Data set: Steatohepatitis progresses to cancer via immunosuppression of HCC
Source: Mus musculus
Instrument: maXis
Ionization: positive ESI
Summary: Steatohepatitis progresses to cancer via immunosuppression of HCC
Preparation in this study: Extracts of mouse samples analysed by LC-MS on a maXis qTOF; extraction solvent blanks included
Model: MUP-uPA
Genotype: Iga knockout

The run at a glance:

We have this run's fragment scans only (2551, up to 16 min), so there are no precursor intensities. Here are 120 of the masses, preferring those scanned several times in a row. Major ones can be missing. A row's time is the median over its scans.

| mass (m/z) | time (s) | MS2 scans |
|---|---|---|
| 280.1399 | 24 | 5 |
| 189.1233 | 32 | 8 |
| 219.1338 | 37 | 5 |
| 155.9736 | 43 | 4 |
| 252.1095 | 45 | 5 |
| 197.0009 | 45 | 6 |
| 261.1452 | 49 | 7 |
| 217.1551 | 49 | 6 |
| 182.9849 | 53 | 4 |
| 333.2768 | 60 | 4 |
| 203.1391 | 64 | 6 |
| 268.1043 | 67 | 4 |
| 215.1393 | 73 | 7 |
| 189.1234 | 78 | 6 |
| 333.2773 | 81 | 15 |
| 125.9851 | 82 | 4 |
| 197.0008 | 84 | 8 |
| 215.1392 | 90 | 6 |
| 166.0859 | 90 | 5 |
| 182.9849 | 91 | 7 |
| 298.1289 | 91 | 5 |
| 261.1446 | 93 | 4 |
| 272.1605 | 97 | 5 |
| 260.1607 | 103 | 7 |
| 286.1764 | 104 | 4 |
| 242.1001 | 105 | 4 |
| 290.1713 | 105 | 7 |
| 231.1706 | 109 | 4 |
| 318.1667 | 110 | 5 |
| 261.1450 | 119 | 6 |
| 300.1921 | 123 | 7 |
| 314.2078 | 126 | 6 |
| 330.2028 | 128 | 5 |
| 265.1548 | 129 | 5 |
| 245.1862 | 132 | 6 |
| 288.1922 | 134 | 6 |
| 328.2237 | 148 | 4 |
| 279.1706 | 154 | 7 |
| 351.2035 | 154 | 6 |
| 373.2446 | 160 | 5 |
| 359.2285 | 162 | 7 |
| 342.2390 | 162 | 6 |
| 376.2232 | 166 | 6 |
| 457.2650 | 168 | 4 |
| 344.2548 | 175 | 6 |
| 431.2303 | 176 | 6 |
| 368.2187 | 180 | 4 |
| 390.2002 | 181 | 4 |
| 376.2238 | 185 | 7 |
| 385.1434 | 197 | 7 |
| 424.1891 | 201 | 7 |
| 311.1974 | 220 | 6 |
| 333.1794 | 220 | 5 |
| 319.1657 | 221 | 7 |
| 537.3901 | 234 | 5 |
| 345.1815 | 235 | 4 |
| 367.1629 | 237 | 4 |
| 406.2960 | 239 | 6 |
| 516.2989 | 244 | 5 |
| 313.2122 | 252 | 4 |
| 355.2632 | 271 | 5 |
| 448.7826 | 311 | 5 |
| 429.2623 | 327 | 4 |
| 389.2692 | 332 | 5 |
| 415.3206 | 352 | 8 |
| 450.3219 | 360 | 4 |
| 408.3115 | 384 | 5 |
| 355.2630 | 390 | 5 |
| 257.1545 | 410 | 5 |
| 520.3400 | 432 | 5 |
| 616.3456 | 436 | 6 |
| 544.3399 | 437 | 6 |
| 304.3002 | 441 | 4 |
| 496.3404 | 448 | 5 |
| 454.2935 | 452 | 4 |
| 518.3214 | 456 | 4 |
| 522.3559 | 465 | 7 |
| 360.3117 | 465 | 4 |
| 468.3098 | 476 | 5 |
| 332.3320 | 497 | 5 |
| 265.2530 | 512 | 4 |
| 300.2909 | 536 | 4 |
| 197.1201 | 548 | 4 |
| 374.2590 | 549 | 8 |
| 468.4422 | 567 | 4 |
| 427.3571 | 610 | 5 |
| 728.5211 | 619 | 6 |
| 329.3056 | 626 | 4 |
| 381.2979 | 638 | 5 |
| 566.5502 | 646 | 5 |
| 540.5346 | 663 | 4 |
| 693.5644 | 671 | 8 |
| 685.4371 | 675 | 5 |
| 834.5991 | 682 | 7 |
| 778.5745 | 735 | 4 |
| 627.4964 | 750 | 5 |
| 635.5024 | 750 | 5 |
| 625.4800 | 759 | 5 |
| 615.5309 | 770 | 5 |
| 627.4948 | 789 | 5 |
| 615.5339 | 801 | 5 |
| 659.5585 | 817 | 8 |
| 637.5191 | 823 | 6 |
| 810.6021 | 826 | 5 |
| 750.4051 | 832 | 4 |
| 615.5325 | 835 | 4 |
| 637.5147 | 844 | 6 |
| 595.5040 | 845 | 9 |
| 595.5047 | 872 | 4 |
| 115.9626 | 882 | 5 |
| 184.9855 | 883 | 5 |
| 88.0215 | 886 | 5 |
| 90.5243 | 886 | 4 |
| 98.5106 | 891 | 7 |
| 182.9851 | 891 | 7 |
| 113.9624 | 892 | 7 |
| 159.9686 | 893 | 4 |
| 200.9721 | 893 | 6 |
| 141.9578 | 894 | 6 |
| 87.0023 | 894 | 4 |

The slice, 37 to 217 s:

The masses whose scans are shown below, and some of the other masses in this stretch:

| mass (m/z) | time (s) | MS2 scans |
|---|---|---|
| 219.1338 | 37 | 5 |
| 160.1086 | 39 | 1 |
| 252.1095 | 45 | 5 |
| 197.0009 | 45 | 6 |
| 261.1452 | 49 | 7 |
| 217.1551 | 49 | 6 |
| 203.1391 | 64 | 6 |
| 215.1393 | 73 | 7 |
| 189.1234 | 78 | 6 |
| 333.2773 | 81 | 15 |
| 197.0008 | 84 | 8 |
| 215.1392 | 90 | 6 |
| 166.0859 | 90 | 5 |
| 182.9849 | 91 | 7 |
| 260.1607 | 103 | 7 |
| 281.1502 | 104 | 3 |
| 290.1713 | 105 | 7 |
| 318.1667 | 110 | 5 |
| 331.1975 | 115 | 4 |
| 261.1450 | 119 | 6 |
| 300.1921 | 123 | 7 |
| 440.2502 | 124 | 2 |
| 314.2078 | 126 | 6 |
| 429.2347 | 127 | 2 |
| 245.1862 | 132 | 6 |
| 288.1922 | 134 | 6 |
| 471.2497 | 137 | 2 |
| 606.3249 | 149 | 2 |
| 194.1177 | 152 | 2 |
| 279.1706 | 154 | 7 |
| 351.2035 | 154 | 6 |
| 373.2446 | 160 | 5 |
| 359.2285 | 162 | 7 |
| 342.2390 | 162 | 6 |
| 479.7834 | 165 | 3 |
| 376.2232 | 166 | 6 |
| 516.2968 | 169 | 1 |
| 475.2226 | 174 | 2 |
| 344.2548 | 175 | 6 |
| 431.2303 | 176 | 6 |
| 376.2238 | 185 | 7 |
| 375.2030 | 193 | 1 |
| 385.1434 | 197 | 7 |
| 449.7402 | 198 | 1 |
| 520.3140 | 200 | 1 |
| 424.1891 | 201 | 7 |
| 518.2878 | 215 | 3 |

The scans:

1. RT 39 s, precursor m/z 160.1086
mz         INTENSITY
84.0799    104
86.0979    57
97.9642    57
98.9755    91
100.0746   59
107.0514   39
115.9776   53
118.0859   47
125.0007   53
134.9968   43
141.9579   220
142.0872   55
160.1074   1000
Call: Fragments with one fitting formula: 118.0859 C5H12NO2+, 84.0799 C5H10N+. Commonly read as 84.0799 (lysine or pipecolate immonium), though other structures fit.

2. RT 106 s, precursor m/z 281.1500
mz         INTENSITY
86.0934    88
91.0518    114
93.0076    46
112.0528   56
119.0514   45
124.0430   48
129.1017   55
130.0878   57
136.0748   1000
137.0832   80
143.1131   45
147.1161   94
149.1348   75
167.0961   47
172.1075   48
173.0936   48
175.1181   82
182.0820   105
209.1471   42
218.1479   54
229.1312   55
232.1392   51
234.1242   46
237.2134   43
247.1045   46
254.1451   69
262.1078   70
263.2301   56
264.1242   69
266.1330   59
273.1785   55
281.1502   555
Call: C14H21N2O4+; most likely C14H20N2O4 as [M+H]+. No structure assigned. Likely class: Carboxylic acids and derivatives.
Chance of each structure for C14H20N2O4 [M+H]+: Tyrosyl-Valine, CC(C)C(NC(=O)C(N)Cc1ccc(O)cc1)C(=O)O (0.17) | CCCC(NC(=O)C(N)Cc1ccc(O)cc1)C(=O)O (in silico) (0.05) | none of these (0.78)
Peaks: 281.1502 C14H21N2O4+ precursor | 147.1161 C11H15+ | 136.0748 C8H10NO+ | 129.1017 C6H13N2O+ | 93.0076 C4HN2O+

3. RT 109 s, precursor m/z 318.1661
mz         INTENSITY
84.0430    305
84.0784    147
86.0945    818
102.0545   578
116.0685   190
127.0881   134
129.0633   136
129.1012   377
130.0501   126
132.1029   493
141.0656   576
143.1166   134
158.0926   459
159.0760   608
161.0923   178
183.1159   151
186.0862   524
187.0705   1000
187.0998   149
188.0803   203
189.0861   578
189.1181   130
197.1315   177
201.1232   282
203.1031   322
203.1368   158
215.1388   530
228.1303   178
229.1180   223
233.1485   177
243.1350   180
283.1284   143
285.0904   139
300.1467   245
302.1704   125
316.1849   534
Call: C13H24N3O6+; most likely C13H23N3O6 as [M+H]+. No structure assigned.
Peaks: 283.1284 C13H19N2O5+ (H2O + NH3 lost) | 233.1485 C10H21N2O4+ (C3H3NO2 lost) | 229.1180 C10H17N2O4+ (C3H7NO2 lost) | 215.1388 C10H19N2O3+ | 201.1232 C9H17N2O3+ | 189.0861 C7H13N2O4+ | 188.0803 C10H10N3O+ | 187.0705 C7H11N2O4+ | 186.0862 C7H12N3O3+ | 161.0923 C6H13N2O3+ | 159.0760 C6H11N2O3+ | 158.0926 C6H12N3O2+ | 143.1166 C7H15N2O+ | 141.0656 C6H9N2O2+ | 130.0501 C5H8NO3+ | 129.1012 C6H13N2O+ | 102.0545 C4H8NO2+

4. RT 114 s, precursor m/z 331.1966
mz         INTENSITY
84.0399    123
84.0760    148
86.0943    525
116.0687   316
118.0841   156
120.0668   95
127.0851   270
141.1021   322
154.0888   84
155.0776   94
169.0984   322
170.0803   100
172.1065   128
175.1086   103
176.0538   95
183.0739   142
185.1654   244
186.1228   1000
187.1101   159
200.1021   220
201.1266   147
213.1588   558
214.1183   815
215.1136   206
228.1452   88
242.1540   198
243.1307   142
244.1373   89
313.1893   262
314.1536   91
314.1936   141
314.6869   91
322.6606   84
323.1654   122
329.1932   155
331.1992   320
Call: C14H27N4O5+; most likely C14H26N4O5 as [M+H]+. No structure assigned.
Peaks: 331.1992 C14H27N4O5+ precursor | 314.1936 C14H26N4O4+• | 215.1136 C8H15N4O3+ | 214.1183 C9H16N3O3+ | 213.1588 C11H21N2O2+ | 200.1021 C8H14N3O3+ | 186.1228 C8H16N3O2+ | 176.0538 C6H10NO5+ | 172.1065 C7H14N3O2+ | 170.0803 C8H12NO3+ | 141.1021 C7H13N2O+

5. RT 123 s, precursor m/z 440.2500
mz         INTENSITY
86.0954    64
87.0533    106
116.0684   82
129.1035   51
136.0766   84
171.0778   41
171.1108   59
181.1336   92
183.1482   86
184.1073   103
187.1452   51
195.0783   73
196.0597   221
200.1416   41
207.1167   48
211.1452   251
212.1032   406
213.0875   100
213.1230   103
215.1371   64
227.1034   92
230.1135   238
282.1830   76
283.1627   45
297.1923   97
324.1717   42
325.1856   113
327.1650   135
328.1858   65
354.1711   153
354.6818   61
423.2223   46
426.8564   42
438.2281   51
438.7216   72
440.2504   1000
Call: C20H34N5O6+; most likely C20H33N5O6 as [M+H]+. No structure assigned.
Peaks: 440.2504 C20H34N5O6+ precursor | 423.2223 C20H31N4O6+ (NH3 lost) | 328.1858 C15H26N3O5+ | 327.1650 C14H23N4O5+ | 325.1856 C15H25N4O4+ | 230.1135 C9H16N3O4+ | 227.1034 C13H13N3O+• | 213.1230 C10H17N2O3+ | 207.1167 C16H15+ | 200.1416 C14H18N+ | 196.0597 C9H10NO4+ | 195.0783 C12H9N3+• | 184.1073 C8H14N3O2+ | 183.1482 C10H19N2O+ | 181.1336 C10H17N2O+ | 171.0778 C10H9N3+• | 86.0954 C5H12N+

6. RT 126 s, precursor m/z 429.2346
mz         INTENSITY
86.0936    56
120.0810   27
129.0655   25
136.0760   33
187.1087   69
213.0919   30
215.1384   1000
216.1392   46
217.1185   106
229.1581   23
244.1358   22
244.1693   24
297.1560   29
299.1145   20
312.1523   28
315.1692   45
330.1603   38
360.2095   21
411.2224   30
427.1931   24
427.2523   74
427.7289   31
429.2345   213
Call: C19H33N4O7+; most likely C19H32N4O7 as [M+H]+. No structure assigned.
Chance of each structure for C19H32N4O7 [M+H]+: CC(C)C(N)C(=O)NC(CC(=O)O)C(=O)N1CCCC1C(=O)NC(C(=O)O)C(C)C (in silico) (0.06) | CC(C)C(NC(=O)C1CCCN1C(=O)C(NC(=O)C(N)CC(=O)O)C(C)C)C(=O)O (in silico) (0.06) | none of these (0.88)
Peaks: 429.2345 C19H33N4O7+ precursor | 315.1692 C18H23N2O3+ | 217.1185 C9H17N2O4+ | 215.1384 C10H19N2O3+

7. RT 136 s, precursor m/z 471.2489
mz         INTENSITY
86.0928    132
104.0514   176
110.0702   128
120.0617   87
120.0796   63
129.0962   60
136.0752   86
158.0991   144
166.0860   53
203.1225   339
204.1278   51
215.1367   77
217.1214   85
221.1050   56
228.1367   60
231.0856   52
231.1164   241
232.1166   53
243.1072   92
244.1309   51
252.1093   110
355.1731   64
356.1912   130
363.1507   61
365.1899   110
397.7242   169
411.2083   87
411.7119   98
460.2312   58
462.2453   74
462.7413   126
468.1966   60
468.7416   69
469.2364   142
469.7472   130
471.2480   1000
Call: Fragments with one fitting formula: 136.0752 C8H10NO+, 120.0796 C8H10N+, 110.0702 C5H8N3+. Commonly read as 136.0752 (tyrosine immonium), 120.0796 (phenylalanine immonium), 110.0702 (histidine immonium), though other structures fit.

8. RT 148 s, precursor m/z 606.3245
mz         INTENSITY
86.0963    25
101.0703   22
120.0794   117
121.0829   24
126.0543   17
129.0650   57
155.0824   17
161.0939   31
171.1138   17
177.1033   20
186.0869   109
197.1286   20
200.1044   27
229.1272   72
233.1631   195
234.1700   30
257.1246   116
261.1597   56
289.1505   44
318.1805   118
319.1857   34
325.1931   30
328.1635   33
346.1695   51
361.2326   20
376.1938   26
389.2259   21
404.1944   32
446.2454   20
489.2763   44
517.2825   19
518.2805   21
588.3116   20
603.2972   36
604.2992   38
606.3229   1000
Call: C28H44N7O8+; most likely C28H43N7O8 as [M+H]+. No structure assigned. Likely class: Polypeptides.
Peaks: 606.3229 C28H44N7O8+ precursor | 588.3116 C28H42N7O7+ (H2O lost) | 518.2805 C25H38N6O6+• | 489.2763 C21H39N5O8+• | 446.2454 C18H34N6O7+• | 404.1944 C21H28N2O6+• | 389.2259 C18H33N2O7+ | 346.1695 C13H24N5O6+ | 328.1635 C18H22N3O3+ | 318.1805 C17H24N3O3+ | 289.1505 C11H21N4O5+ | 261.1597 C15H21N2O2+ | 233.1631 C14H21N2O+ | 229.1272 C7H15N7O2+• | 197.1286 C10H17N2O2+ | 186.0869 C7H12N3O3+ | 161.0939 C9H11N3+• | 129.0650 C5H9N2O2+ | 126.0543 C6H8NO2+ | 120.0794 C8H10N+ | 101.0703 C4H9N2O+ | 86.0963 C5H12N+

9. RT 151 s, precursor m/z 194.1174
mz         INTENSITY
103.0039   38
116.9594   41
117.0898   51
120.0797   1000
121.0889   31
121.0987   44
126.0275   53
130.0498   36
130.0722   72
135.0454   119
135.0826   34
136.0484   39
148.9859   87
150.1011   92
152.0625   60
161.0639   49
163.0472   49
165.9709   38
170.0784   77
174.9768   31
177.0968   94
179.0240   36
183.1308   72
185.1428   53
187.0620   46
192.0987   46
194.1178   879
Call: C11H16NO2+; most likely C11H15NO2 as [M+H]+. No structure assigned.
Peaks: 194.1178 C11H16NO2+ precursor | 120.0797 C8H10N+ (C3H6O2 lost) | 117.0898 C6H13O2+ (C5H3N lost)

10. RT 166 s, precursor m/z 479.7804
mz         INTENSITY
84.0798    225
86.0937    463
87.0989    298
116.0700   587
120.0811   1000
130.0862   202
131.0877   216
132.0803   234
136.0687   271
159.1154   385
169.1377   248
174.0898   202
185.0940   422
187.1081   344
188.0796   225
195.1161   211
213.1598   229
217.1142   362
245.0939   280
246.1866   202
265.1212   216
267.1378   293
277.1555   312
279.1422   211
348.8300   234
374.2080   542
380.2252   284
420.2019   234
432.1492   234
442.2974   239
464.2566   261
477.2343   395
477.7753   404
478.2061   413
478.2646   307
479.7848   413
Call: Fragments with one fitting formula: 159.1154 C12H15+, 132.0803 C9H10N+, 130.0862 C6H12NO2+, 120.0811 C8H10N+, 116.0700 C5H10NO2+, 84.0798 C5H10N+. Commonly read as 120.0811 (phenylalanine immonium), 84.0798 (lysine or pipecolate immonium), though other structures fit.

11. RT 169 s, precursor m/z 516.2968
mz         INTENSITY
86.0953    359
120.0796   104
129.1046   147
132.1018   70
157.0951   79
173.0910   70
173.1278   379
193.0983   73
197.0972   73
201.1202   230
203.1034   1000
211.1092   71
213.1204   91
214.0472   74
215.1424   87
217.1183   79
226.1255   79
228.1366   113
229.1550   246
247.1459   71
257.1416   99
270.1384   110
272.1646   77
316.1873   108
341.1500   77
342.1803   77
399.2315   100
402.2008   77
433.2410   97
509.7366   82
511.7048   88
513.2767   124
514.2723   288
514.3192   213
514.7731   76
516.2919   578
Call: Fragments with one fitting formula: 173.0910 C7H13N2O3+, 132.1018 C6H14NO2+, 120.0796 C8H10N+, 86.0953 C5H12N+. Commonly read as 86.0953 (leucine or isoleucine immonium), though other structures fit.

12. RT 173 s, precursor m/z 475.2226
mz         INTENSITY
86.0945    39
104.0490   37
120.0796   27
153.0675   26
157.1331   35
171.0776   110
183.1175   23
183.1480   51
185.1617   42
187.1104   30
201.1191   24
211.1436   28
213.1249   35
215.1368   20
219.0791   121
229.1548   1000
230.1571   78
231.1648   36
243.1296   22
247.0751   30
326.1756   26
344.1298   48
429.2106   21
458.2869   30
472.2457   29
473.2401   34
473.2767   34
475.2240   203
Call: C20H35N4O7S+; most likely C20H34N4O7S as [M+H]+. No structure assigned.
Chance of each structure for C20H34N4O7S [M+H]+: CCC(C)C(NC(=O)C1CCCN1C(=O)C(CCSC)NC(=O)C(N)CC(=O)O)C(=O)O (in silico) (0.10) | CSCCC(NC(=O)C(N)CC(=O)O)C(=O)N1CCCC1C(=O)NC(CC(C)C)C(=O)O (in silico) (0.04) | none of these (0.86)
Peaks: 475.2240 C20H35N4O7S+ precursor | 344.1298 C19H22NO3S+ | 229.1548 C11H21N2O3+ | 183.1480 C10H19N2O+ | 171.0776 C10H9N3+•

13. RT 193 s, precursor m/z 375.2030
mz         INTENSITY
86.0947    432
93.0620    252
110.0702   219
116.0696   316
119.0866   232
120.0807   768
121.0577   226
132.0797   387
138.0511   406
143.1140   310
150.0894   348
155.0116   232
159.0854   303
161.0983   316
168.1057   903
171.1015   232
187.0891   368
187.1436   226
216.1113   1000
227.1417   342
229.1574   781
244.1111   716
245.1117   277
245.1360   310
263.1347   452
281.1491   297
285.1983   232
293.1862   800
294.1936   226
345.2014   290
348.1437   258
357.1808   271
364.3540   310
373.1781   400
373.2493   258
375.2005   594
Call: Best ion formula, uncertain: C19H27N4O4+. A better scan would help confirm this.
Chance of each structure for C19H26N4O4 [M+H]+: CCC(C)C(NC(=O)CNC(=O)C(N)Cc1c[nH]c2ccccc12)C(=O)O (0.10) | CC(C)CC(NC(=O)C(Cc1c[nH]c2ccccc12)NC(=O)CN)C(=O)O (0.08) | CCC(C)C(NC(=O)C(Cc1c[nH]c2ccccc12)NC(=O)CN)C(=O)O (0.07) | CC(C)CC(NC(=O)CNC(=O)C(N)Cc1c[nH]c2ccccc12)C(=O)O (0.04) | CCC(C)C(NC(=O)C(N)Cc1c[nH]c2ccccc12)C(=O)NCC(=O)O (0.03) | none of these (0.68)
Peaks: 375.2005 C19H27N4O4+ precursor | 294.1936 C16H26N2O3+• | 293.1862 C16H25N2O3+ (C3H2N2O lost) | 281.1491 C14H21N2O4+ (C5H6N2 lost) | 244.1111 C18H14N+ | 229.1574 C16H21O+ | 227.1417 C16H19O+ | 216.1113 C12H14N3O+ | 187.1436 C9H19N2O2+ | 171.1015 C9H15O3+ | 150.0894 C7H10N4+• | 132.0797 C9H10N+ | 120.0807 C8H10N+ | 116.0696 C5H10NO2+ | 110.0702 C5H8N3+

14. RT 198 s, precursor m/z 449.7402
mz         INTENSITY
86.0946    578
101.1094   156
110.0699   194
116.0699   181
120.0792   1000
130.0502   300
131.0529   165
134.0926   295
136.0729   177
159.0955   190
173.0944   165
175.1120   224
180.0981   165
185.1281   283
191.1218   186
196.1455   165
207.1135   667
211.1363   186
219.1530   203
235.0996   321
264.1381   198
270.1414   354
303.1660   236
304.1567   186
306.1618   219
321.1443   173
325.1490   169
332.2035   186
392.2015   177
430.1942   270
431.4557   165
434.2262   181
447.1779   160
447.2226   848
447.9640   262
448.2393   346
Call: Fragments with one fitting formula: 130.0502 C5H8NO3+, 116.0699 C5H10NO2+.

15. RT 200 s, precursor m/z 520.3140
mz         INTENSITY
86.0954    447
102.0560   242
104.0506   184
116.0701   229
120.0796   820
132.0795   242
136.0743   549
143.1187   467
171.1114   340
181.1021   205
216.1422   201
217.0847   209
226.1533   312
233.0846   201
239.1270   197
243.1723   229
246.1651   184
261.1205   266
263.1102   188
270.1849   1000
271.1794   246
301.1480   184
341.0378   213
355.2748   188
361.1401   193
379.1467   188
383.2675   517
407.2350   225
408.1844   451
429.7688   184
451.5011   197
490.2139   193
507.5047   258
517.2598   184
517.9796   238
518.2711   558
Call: Fragments with one fitting formula: 132.0795 C9H10N+, 120.0796 C8H10N+, 116.0701 C5H10NO2+, 86.0954 C5H12N+. Commonly read as 120.0796 (phenylalanine immonium), 86.0954 (leucine or isoleucine immonium), though other structures fit.

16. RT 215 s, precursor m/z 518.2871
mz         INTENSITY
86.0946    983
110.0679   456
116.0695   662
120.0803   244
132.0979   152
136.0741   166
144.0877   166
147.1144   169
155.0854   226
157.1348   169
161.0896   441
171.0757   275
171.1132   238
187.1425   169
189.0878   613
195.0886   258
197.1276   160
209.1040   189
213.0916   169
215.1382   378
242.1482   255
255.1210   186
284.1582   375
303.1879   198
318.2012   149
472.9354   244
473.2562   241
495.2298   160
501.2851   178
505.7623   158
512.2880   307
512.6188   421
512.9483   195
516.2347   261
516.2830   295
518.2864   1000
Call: Fragments with one fitting formula: 171.0757 C7H11N2O3+, 155.0854 C12H11+, 120.0803 C8H10N+, 116.0695 C5H10NO2+. Commonly read as 120.0803 (phenylalanine immonium), though other structures fit.

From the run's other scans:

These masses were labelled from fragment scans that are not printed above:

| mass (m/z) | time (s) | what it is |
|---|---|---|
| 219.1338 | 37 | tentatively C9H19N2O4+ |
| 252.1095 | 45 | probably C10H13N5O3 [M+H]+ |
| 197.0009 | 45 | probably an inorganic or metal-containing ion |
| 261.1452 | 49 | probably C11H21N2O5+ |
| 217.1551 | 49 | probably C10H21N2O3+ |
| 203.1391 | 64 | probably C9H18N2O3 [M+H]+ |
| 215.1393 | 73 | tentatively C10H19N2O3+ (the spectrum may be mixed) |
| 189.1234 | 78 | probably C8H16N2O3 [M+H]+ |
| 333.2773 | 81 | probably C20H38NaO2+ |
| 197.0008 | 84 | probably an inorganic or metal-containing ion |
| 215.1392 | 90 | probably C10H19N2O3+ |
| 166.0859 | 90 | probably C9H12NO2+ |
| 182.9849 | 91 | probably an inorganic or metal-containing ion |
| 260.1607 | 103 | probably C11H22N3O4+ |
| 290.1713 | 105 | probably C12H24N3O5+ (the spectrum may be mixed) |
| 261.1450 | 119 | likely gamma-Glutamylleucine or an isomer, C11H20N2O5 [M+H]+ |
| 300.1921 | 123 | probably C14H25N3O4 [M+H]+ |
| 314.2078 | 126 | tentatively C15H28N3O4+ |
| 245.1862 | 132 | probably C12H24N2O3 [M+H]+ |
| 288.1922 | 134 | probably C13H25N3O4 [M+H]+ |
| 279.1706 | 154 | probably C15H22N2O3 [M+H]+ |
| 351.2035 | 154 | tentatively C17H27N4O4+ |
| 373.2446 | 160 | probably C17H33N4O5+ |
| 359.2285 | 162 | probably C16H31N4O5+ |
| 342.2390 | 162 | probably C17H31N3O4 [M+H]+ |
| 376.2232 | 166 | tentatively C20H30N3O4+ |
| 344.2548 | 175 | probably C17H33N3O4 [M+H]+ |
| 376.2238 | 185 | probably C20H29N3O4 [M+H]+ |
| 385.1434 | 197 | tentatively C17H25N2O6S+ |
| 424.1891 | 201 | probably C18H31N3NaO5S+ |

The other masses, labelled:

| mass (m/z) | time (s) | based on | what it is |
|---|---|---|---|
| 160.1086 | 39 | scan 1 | unknown |
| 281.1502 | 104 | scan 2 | probably C14H20N2O4 [M+H]+ |
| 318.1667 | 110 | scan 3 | probably C13H23N3O6 [M+H]+ |
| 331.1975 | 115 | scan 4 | probably C14H26N4O5 [M+H]+ |
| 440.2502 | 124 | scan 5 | probably C20H33N5O6 [M+H]+ |
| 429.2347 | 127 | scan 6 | probably C19H32N4O7 [M+H]+ |
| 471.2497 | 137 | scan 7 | unknown |
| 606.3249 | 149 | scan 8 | probably C28H43N7O8 [M+H]+ |
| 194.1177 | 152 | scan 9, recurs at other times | probably C11H15NO2 [M+H]+ (perhaps background, or a peak's tail) |
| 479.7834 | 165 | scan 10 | unknown |
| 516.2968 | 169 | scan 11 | unknown |
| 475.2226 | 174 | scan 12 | probably C20H34N4O7S [M+H]+ |
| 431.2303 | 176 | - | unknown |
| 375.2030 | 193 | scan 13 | tentatively C19H27N4O4+ |
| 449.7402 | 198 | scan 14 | unknown |
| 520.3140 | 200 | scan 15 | unknown |
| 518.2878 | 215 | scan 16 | unknown |